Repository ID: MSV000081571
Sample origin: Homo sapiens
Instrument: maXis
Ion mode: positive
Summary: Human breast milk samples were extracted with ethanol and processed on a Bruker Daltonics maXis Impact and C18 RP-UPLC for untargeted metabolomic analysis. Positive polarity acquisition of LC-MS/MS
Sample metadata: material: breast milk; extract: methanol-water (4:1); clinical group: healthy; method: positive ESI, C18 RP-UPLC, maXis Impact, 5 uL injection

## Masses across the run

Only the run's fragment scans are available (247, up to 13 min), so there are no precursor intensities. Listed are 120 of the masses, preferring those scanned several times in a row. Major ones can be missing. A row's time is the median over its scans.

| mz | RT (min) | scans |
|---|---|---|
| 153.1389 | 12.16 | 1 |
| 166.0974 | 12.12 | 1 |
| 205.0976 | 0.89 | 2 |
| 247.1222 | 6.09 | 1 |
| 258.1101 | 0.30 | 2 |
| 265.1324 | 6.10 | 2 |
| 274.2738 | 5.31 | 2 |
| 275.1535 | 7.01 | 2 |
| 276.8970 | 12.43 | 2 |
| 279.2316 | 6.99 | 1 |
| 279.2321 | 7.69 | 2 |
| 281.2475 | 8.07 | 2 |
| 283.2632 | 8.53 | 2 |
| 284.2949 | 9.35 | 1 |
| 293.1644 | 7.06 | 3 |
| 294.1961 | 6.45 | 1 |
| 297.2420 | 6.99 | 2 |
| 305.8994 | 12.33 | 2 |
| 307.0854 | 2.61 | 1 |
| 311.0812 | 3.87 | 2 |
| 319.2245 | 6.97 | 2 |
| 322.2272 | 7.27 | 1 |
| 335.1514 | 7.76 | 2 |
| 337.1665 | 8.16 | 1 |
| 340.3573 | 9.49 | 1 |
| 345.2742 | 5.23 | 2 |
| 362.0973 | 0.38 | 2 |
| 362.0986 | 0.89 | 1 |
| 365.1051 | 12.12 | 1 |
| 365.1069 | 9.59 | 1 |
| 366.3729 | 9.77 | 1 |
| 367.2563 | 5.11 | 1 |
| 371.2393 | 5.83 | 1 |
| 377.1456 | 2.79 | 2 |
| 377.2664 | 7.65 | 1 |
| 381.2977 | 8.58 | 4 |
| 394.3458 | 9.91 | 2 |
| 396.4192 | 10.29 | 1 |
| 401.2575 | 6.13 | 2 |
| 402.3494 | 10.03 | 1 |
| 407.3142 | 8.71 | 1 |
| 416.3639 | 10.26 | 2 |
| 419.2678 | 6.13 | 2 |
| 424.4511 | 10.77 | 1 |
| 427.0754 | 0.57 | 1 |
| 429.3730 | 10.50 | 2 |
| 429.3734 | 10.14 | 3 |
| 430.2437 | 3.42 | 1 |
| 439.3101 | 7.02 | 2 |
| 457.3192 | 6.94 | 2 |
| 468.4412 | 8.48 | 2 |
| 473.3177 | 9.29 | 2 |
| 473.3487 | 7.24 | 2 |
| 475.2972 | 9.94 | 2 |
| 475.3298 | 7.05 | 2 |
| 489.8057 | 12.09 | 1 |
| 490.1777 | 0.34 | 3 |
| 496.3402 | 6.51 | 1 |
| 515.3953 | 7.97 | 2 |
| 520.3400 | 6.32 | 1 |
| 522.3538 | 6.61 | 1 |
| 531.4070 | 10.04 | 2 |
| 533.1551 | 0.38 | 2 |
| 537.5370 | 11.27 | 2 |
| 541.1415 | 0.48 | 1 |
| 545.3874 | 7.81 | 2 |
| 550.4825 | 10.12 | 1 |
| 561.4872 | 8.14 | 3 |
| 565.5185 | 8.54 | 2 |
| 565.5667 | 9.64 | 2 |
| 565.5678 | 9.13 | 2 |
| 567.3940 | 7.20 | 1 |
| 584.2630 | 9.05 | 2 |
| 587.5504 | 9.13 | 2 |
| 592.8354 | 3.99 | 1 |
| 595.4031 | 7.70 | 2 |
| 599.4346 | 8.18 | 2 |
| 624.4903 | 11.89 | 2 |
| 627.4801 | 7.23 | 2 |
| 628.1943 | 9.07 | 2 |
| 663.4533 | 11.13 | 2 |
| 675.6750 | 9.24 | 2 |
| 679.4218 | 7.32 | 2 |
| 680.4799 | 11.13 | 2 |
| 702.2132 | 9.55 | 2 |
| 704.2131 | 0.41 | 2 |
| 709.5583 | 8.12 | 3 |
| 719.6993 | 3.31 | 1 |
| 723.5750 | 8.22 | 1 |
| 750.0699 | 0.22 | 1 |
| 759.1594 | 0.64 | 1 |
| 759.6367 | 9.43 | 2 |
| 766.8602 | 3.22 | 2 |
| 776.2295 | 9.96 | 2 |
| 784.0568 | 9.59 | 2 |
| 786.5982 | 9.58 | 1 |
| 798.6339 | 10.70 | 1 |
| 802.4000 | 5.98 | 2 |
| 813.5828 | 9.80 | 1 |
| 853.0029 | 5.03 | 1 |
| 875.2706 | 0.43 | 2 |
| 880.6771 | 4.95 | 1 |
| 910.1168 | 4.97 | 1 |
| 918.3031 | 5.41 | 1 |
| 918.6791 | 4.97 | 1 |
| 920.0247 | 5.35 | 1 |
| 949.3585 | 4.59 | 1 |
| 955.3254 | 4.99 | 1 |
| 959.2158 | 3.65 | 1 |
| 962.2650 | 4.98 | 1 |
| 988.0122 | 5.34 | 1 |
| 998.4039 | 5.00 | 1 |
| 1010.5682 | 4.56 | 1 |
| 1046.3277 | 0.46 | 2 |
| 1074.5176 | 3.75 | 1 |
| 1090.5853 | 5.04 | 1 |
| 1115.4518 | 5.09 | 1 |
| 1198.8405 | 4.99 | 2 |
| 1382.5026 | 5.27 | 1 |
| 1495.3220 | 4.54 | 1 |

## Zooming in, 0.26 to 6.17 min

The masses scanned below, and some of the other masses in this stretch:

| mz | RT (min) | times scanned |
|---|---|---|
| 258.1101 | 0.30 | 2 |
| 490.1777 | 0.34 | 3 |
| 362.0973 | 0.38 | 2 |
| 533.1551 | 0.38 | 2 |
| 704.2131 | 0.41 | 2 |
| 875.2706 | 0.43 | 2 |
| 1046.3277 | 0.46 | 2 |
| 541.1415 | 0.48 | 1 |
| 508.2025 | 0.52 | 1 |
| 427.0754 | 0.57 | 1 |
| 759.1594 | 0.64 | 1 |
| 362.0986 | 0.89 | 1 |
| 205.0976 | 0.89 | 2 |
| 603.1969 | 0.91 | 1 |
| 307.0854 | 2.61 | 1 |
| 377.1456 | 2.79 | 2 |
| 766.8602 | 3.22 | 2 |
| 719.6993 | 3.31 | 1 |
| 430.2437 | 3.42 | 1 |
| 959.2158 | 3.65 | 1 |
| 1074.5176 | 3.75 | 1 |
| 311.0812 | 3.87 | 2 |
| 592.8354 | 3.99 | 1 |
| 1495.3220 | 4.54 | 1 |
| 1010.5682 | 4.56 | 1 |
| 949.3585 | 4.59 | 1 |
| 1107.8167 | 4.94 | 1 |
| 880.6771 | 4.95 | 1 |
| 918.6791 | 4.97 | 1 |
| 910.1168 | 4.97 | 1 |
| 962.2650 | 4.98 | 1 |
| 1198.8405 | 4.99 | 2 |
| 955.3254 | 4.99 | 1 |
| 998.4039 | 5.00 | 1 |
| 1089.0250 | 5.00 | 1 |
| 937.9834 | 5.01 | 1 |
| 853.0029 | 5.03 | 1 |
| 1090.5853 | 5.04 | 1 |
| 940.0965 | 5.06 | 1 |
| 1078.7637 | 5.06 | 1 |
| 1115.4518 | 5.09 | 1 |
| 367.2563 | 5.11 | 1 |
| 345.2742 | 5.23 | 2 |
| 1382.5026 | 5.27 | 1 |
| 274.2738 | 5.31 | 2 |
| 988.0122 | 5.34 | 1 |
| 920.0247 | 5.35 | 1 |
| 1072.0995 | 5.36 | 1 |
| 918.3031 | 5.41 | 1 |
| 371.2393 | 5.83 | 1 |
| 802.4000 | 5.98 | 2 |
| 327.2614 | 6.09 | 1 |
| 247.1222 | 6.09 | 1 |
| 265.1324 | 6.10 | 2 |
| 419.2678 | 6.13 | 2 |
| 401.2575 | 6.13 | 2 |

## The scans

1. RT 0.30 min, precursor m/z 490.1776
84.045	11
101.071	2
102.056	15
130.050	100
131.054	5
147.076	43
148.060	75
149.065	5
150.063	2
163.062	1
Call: Probably not a sample metabolite as such: magnesium adduct ion, MgC17H30N4O11+.

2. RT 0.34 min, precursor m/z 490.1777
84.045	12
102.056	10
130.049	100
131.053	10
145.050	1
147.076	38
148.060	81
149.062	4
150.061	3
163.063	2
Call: Probably not a sample metabolite as such: magnesium adduct ion, MgC17H30N4O11+.

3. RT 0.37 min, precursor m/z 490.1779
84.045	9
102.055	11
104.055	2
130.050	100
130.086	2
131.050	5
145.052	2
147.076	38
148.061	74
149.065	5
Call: Probably not a sample metabolite as such: magnesium adduct ion, MgC17H30N4O11+.

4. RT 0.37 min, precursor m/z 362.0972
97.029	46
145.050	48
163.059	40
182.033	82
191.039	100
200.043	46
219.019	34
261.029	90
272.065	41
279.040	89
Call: Precursor loses C6H12O6 to 182.033.

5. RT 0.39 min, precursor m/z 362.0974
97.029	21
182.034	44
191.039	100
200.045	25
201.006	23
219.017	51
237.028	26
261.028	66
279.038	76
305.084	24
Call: Precursor loses C6H10O5 to 200.045, C6H12O6 to 182.034. Small ions: 97.029 C5H5O2+.

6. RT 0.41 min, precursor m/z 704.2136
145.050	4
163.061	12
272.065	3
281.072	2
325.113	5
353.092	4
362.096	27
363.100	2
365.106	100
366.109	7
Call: Ranked ion formulas (unconfirmed): C28H38N3O18+, score 0.08.

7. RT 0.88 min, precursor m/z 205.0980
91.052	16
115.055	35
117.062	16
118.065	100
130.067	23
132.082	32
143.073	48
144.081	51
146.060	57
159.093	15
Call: Ion C11H13N2O2+, likely [M+H]+ of C11H12N2O2; structure open. A better scan would help confirm this.
Annotated peaks: m/z 146.060 C9H8NO+ (loss of C2H5NO) | m/z 144.081 C10H10N+ (loss of CH3NO2) | m/z 143.073 C10H9N+• | m/z 118.065 C8H8N+ (loss of C3H5NO2)

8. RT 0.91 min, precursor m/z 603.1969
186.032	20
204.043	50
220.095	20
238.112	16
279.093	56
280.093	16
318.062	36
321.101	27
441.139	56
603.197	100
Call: [M+H]+ of C24H34N4O12S; a weak lead is Cc1cc(C)nc(NS(=O)(=O)c2ccc(NC3OC(CO)C(OC4OC(CO)C(O)C(O)C4O)C(O)C3O)cc2)n1 or something close to it. A better scan would help confirm this.
Annotated peaks: m/z 603.197 precursor | m/z 280.093 C12H14N3O5+ | m/z 279.093 C8H15N4O7+ | m/z 238.112 C9H20NO4S+ | m/z 204.043 C6H10N3O3S+ | m/z 186.032 C11H6O3+•

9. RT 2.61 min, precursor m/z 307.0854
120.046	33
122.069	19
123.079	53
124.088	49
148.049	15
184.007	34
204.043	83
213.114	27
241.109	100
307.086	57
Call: Tentatively Cc1cc(C)nc(NS(=O)(=O)c2ccc(NC=O)cc2)n1 (C13H14N4O3S, [M+H]+). Class: Benzene and substituted derivatives.
Annotated peaks: m/z 307.086 precursor | m/z 241.109 C13H13N4O+ (loss of H2O2S) | m/z 213.114 C12H13N4+ (loss of CH2O3S) | m/z 184.007 C7H6NO3S+ (loss of C6H9N3) | m/z 123.079 C6H9N3+•
Structure candidates for C13H14N4O3S [M+H]+, most likely first: Cc1cc(C)nc(NS(=O)(=O)c2ccc(NC=O)cc2)n1 (0.69) | none of these (0.31)

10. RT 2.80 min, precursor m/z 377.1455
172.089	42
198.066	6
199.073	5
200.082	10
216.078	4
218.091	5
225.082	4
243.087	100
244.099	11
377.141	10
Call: [M+H]+ of C17H20N4O6, probably Riboflavin, Cc1cc2nc3c(=O)[nH]c(=O)nc-3n(CC(O)C(O)C(O)CO)c2cc1C. Class: Pteridines and derivatives.
Annotated peaks: m/z 225.082 C5H13N4O6+ (loss of C12H8) | m/z 218.091 C11H12N3O2+ (loss of C6H9NO4) | m/z 200.082 C11H10N3O+ (loss of C6H11NO5) | m/z 198.066 C11H8N3O+ (loss of C6H13NO5) | m/z 172.089 C12H12O+•
Structure candidates for C17H20N4O6 [M+H]+, most likely first: Riboflavin, Cc1cc2nc3c(=O)[nH]c(=O)nc-3n(CC(O)C(O)C(O)CO)c2cc1C (0.90) | none of these (0.10)

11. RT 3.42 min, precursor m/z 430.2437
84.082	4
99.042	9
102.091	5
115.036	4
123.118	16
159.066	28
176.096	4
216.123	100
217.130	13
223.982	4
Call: Ion formula probably C21H36NO8+. A better scan would help confirm this.
Annotated peaks: m/z 216.123 C10H18NO4+ | m/z 102.091 C5H12NO+ | m/z 84.082 C5H10N+

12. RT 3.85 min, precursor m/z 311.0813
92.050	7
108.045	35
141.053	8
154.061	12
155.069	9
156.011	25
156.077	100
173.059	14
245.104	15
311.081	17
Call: [M+H]+ of C12H14N4O4S, probably Sulfadimethoxine, COc1cc(NS(=O)(=O)c2ccc(N)cc2)nc(OC)n1. Class: Benzene and substituted derivatives.
Annotated peaks: m/z 311.081 precursor | m/z 245.104 C12H13N4O2+ (loss of H2O2S) | m/z 156.077 C6H10N3O2+ (loss of C6H5NO2S) | m/z 156.011 C6H6NO2S+ (loss of C6H9N3O2) | m/z 154.061 C6H8N3O2+ (loss of C6H7NO2S) | m/z 108.045 C6H6NO+ | m/z 92.050 C6H6N+
Structure candidates for C12H14N4O4S [M+H]+, most likely first: Sulfadimethoxine, COc1cc(NS(=O)(=O)c2ccc(N)cc2)nc(OC)n1 (0.78) | sulphamoprine, COc1cc(OC)nc(NS(=O)(=O)c2ccc(N)cc2)n1 (0.09) | Sulfadoxine, COc1ncnc(NS(=O)(=O)c2ccc(N)cc2)c1OC (0.05) | none of these (0.08)

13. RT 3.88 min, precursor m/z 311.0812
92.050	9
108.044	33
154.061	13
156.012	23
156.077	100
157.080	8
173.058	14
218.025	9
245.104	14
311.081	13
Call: [M+H]+ of C12H14N4O4S, probably Sulfadimethoxine, COc1cc(NS(=O)(=O)c2ccc(N)cc2)nc(OC)n1.
Annotated peaks: m/z 311.081 precursor | m/z 245.104 C12H13N4O2+ (loss of H2O2S) | m/z 173.058 C9H7N3O+• | m/z 156.077 C6H10N3O2+ (loss of C6H5NO2S) | m/z 156.012 C6H6NO2S+ (loss of C6H9N3O2) | m/z 154.061 C6H8N3O2+ (loss of C6H7NO2S) | m/z 108.044 C6H6NO+ | m/z 92.050 C6H6N+
Structure candidates for C12H14N4O4S [M+H]+, most likely first: Sulfadimethoxine, COc1cc(NS(=O)(=O)c2ccc(N)cc2)nc(OC)n1 (0.78) | sulphamoprine, COc1cc(OC)nc(NS(=O)(=O)c2ccc(N)cc2)n1 (0.09) | Sulfadoxine, COc1ncnc(NS(=O)(=O)c2ccc(N)cc2)c1OC (0.05) | none of these (0.08)

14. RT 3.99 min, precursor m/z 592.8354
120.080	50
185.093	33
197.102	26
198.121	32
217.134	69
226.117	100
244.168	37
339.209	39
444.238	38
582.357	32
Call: Small ions: 120.080 C8H10N+. Often a marker: 120.080 (phenylalanine immonium); isomers are possible.

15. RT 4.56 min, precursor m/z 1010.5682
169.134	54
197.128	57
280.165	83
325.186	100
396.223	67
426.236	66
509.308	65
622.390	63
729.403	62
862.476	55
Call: Small ions: 169.134 C9H17N2O+.

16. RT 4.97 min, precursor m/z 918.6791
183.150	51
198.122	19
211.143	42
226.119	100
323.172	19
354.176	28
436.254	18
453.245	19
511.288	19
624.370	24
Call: Not annotated.

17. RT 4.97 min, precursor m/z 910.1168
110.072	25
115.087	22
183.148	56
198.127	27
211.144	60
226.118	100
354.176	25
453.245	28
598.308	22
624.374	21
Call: Small ions: 115.087 C5H11N2O+.

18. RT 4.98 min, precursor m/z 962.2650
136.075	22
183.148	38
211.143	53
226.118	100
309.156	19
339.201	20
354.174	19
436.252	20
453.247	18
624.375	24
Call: Not annotated.

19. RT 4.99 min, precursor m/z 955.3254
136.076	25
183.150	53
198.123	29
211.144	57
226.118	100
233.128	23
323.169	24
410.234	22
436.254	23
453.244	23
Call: Small ions: 136.076 C8H10NO+. Often a marker: 136.076 (tyrosine immonium); isomers are possible.

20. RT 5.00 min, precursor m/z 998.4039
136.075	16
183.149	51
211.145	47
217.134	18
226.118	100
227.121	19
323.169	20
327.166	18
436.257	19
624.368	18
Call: No annotation.

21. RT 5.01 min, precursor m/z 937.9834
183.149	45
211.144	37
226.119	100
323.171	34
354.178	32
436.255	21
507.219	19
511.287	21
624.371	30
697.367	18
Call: No annotation.

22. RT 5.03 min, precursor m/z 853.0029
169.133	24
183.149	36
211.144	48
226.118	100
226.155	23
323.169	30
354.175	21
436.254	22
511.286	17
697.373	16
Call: Not annotated.

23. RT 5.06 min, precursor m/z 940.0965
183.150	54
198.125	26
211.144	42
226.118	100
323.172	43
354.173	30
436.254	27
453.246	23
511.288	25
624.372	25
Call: No confident match or formula.

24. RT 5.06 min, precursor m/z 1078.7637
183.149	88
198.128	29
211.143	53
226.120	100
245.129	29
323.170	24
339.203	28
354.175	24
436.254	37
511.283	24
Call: No confident match or formula.

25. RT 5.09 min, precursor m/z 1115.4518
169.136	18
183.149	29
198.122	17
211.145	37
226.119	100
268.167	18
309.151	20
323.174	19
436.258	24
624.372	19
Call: No confident match or formula.

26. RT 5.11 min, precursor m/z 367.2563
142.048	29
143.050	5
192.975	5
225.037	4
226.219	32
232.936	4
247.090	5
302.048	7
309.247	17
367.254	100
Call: Ion formula probably C18H36N2NaO4+. A better scan would help confirm this.

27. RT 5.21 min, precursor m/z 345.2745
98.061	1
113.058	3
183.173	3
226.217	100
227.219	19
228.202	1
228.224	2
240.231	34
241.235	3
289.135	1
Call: Ion C18H37N2O4+, likely [M+H]+ of C18H36N2O4; structure open.
Annotated peaks: m/z 240.231 C15H30NO+ (loss of C3H7NO3) | m/z 226.217 C14H28NO+ (loss of C4H9NO3)
Structure candidates for C18H36N2O4 [M+H]+, most likely first: CCCCCCCCCCCC(=O)NCCN(CCO)CC(=O)O (0.49) | CCCCCCCCCCCC(=O)N(CCO)CCNCC(=O)O (0.04) | none of these (0.47)

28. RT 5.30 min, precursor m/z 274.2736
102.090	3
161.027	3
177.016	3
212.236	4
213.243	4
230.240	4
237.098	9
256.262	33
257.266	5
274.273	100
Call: Ion C16H36NO2+, likely [M+H]+ of C16H35NO2; structure open.

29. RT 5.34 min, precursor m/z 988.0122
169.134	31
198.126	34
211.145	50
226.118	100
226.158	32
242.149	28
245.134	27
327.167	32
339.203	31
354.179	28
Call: Small ions: 169.134 C9H17N2O+.

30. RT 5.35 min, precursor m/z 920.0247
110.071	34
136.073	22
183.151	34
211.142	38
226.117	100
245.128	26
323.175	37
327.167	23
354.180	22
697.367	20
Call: Small ions: 110.071 C5H8N3+. Often a marker: 110.071 (histidine immonium); isomers are possible.

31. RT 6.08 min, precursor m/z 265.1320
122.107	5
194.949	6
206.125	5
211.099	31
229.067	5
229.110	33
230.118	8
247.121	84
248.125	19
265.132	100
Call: Ion formula probably C17H17N2O+. A better scan would help confirm this.

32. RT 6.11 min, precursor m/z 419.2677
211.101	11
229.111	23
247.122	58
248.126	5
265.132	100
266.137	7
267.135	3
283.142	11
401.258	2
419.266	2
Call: Ranked ion formulas (unconfirmed): C19H39N4O4S+, score 0.10.

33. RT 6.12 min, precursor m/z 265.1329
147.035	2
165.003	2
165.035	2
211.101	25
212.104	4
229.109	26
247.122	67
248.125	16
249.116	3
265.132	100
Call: Ion formula probably C17H17N2O+. A better scan would help confirm this.
Annotated peaks: m/z 265.132 precursor | m/z 247.122 C17H15N2+ (loss of H2O)

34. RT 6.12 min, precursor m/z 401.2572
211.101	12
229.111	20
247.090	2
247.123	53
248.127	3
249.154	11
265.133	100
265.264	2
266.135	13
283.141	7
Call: Ranked ion formulas (unconfirmed): C19H37N4O3S+, score 0.11.

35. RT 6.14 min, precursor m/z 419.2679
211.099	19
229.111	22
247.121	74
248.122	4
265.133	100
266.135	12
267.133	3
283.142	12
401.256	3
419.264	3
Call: Ranked ion formulas (unconfirmed): C19H39N4O4S+, score 0.11.

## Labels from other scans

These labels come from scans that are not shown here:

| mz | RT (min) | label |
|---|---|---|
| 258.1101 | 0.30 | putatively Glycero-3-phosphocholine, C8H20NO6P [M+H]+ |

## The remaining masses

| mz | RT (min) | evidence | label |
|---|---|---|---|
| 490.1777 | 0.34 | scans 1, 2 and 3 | probably a magnesium adduct ion |
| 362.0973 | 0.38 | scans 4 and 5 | unknown |
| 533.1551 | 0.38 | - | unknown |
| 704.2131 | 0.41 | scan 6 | unknown |
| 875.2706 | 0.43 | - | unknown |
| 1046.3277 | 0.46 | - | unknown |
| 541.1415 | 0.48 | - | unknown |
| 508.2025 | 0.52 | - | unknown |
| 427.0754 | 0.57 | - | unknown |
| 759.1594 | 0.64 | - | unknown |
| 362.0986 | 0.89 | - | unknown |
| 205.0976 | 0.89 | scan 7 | probably C11H12N2O2 [M+H]+ |
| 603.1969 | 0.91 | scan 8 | tentatively Cc1cc(C)nc(NS(=O)(=O)c2ccc(NC3OC(CO)C(OC4OC(CO)C(O)C(O)C4O)C(O)C3O)cc2)n1 or an isomer, C24H34N4O12S [M+H]+ |
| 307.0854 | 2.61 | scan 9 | tentatively Cc1cc(C)nc(NS(=O)(=O)c2ccc(NC=O)cc2)n1, C13H14N4O3S [M+H]+ |
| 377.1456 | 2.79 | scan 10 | likely Riboflavin, C17H20N4O6 [M+H]+ |
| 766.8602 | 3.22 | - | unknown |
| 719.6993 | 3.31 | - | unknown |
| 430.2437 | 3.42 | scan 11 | tentatively C21H36NO8+ |
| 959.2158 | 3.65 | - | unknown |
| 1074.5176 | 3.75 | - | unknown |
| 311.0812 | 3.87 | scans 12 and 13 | likely Sulfadimethoxine, C12H14N4O4S [M+H]+, often an added standard |
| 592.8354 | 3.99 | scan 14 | unknown |
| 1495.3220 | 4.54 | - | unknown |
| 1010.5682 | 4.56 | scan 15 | unknown |
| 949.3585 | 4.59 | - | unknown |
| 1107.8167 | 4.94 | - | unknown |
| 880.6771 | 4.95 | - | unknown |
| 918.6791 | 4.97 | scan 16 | unknown |
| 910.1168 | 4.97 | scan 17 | unknown |
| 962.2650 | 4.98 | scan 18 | unknown |
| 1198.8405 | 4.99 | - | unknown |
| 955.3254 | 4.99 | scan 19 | unknown |
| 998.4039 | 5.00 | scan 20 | unknown |
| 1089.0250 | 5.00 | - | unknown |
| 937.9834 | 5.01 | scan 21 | unknown |
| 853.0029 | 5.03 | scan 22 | unknown |
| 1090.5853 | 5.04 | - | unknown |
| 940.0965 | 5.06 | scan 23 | unknown |
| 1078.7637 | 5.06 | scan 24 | unknown |
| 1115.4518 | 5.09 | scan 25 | unknown |
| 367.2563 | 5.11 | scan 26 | tentatively C18H36N2NaO4+ |
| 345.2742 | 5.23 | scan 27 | probably C18H36N2O4 [M+H]+ |
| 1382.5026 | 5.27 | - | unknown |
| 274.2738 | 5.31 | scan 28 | probably C16H35NO2 [M+H]+ |
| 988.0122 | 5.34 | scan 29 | unknown |
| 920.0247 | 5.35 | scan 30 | unknown |
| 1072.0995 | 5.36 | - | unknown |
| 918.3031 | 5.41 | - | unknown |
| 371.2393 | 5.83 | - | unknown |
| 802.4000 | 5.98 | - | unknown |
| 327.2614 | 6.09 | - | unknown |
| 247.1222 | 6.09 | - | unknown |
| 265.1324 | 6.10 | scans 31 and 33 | tentatively C17H17N2O+ |
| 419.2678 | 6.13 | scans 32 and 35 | unknown |
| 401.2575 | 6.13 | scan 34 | unknown |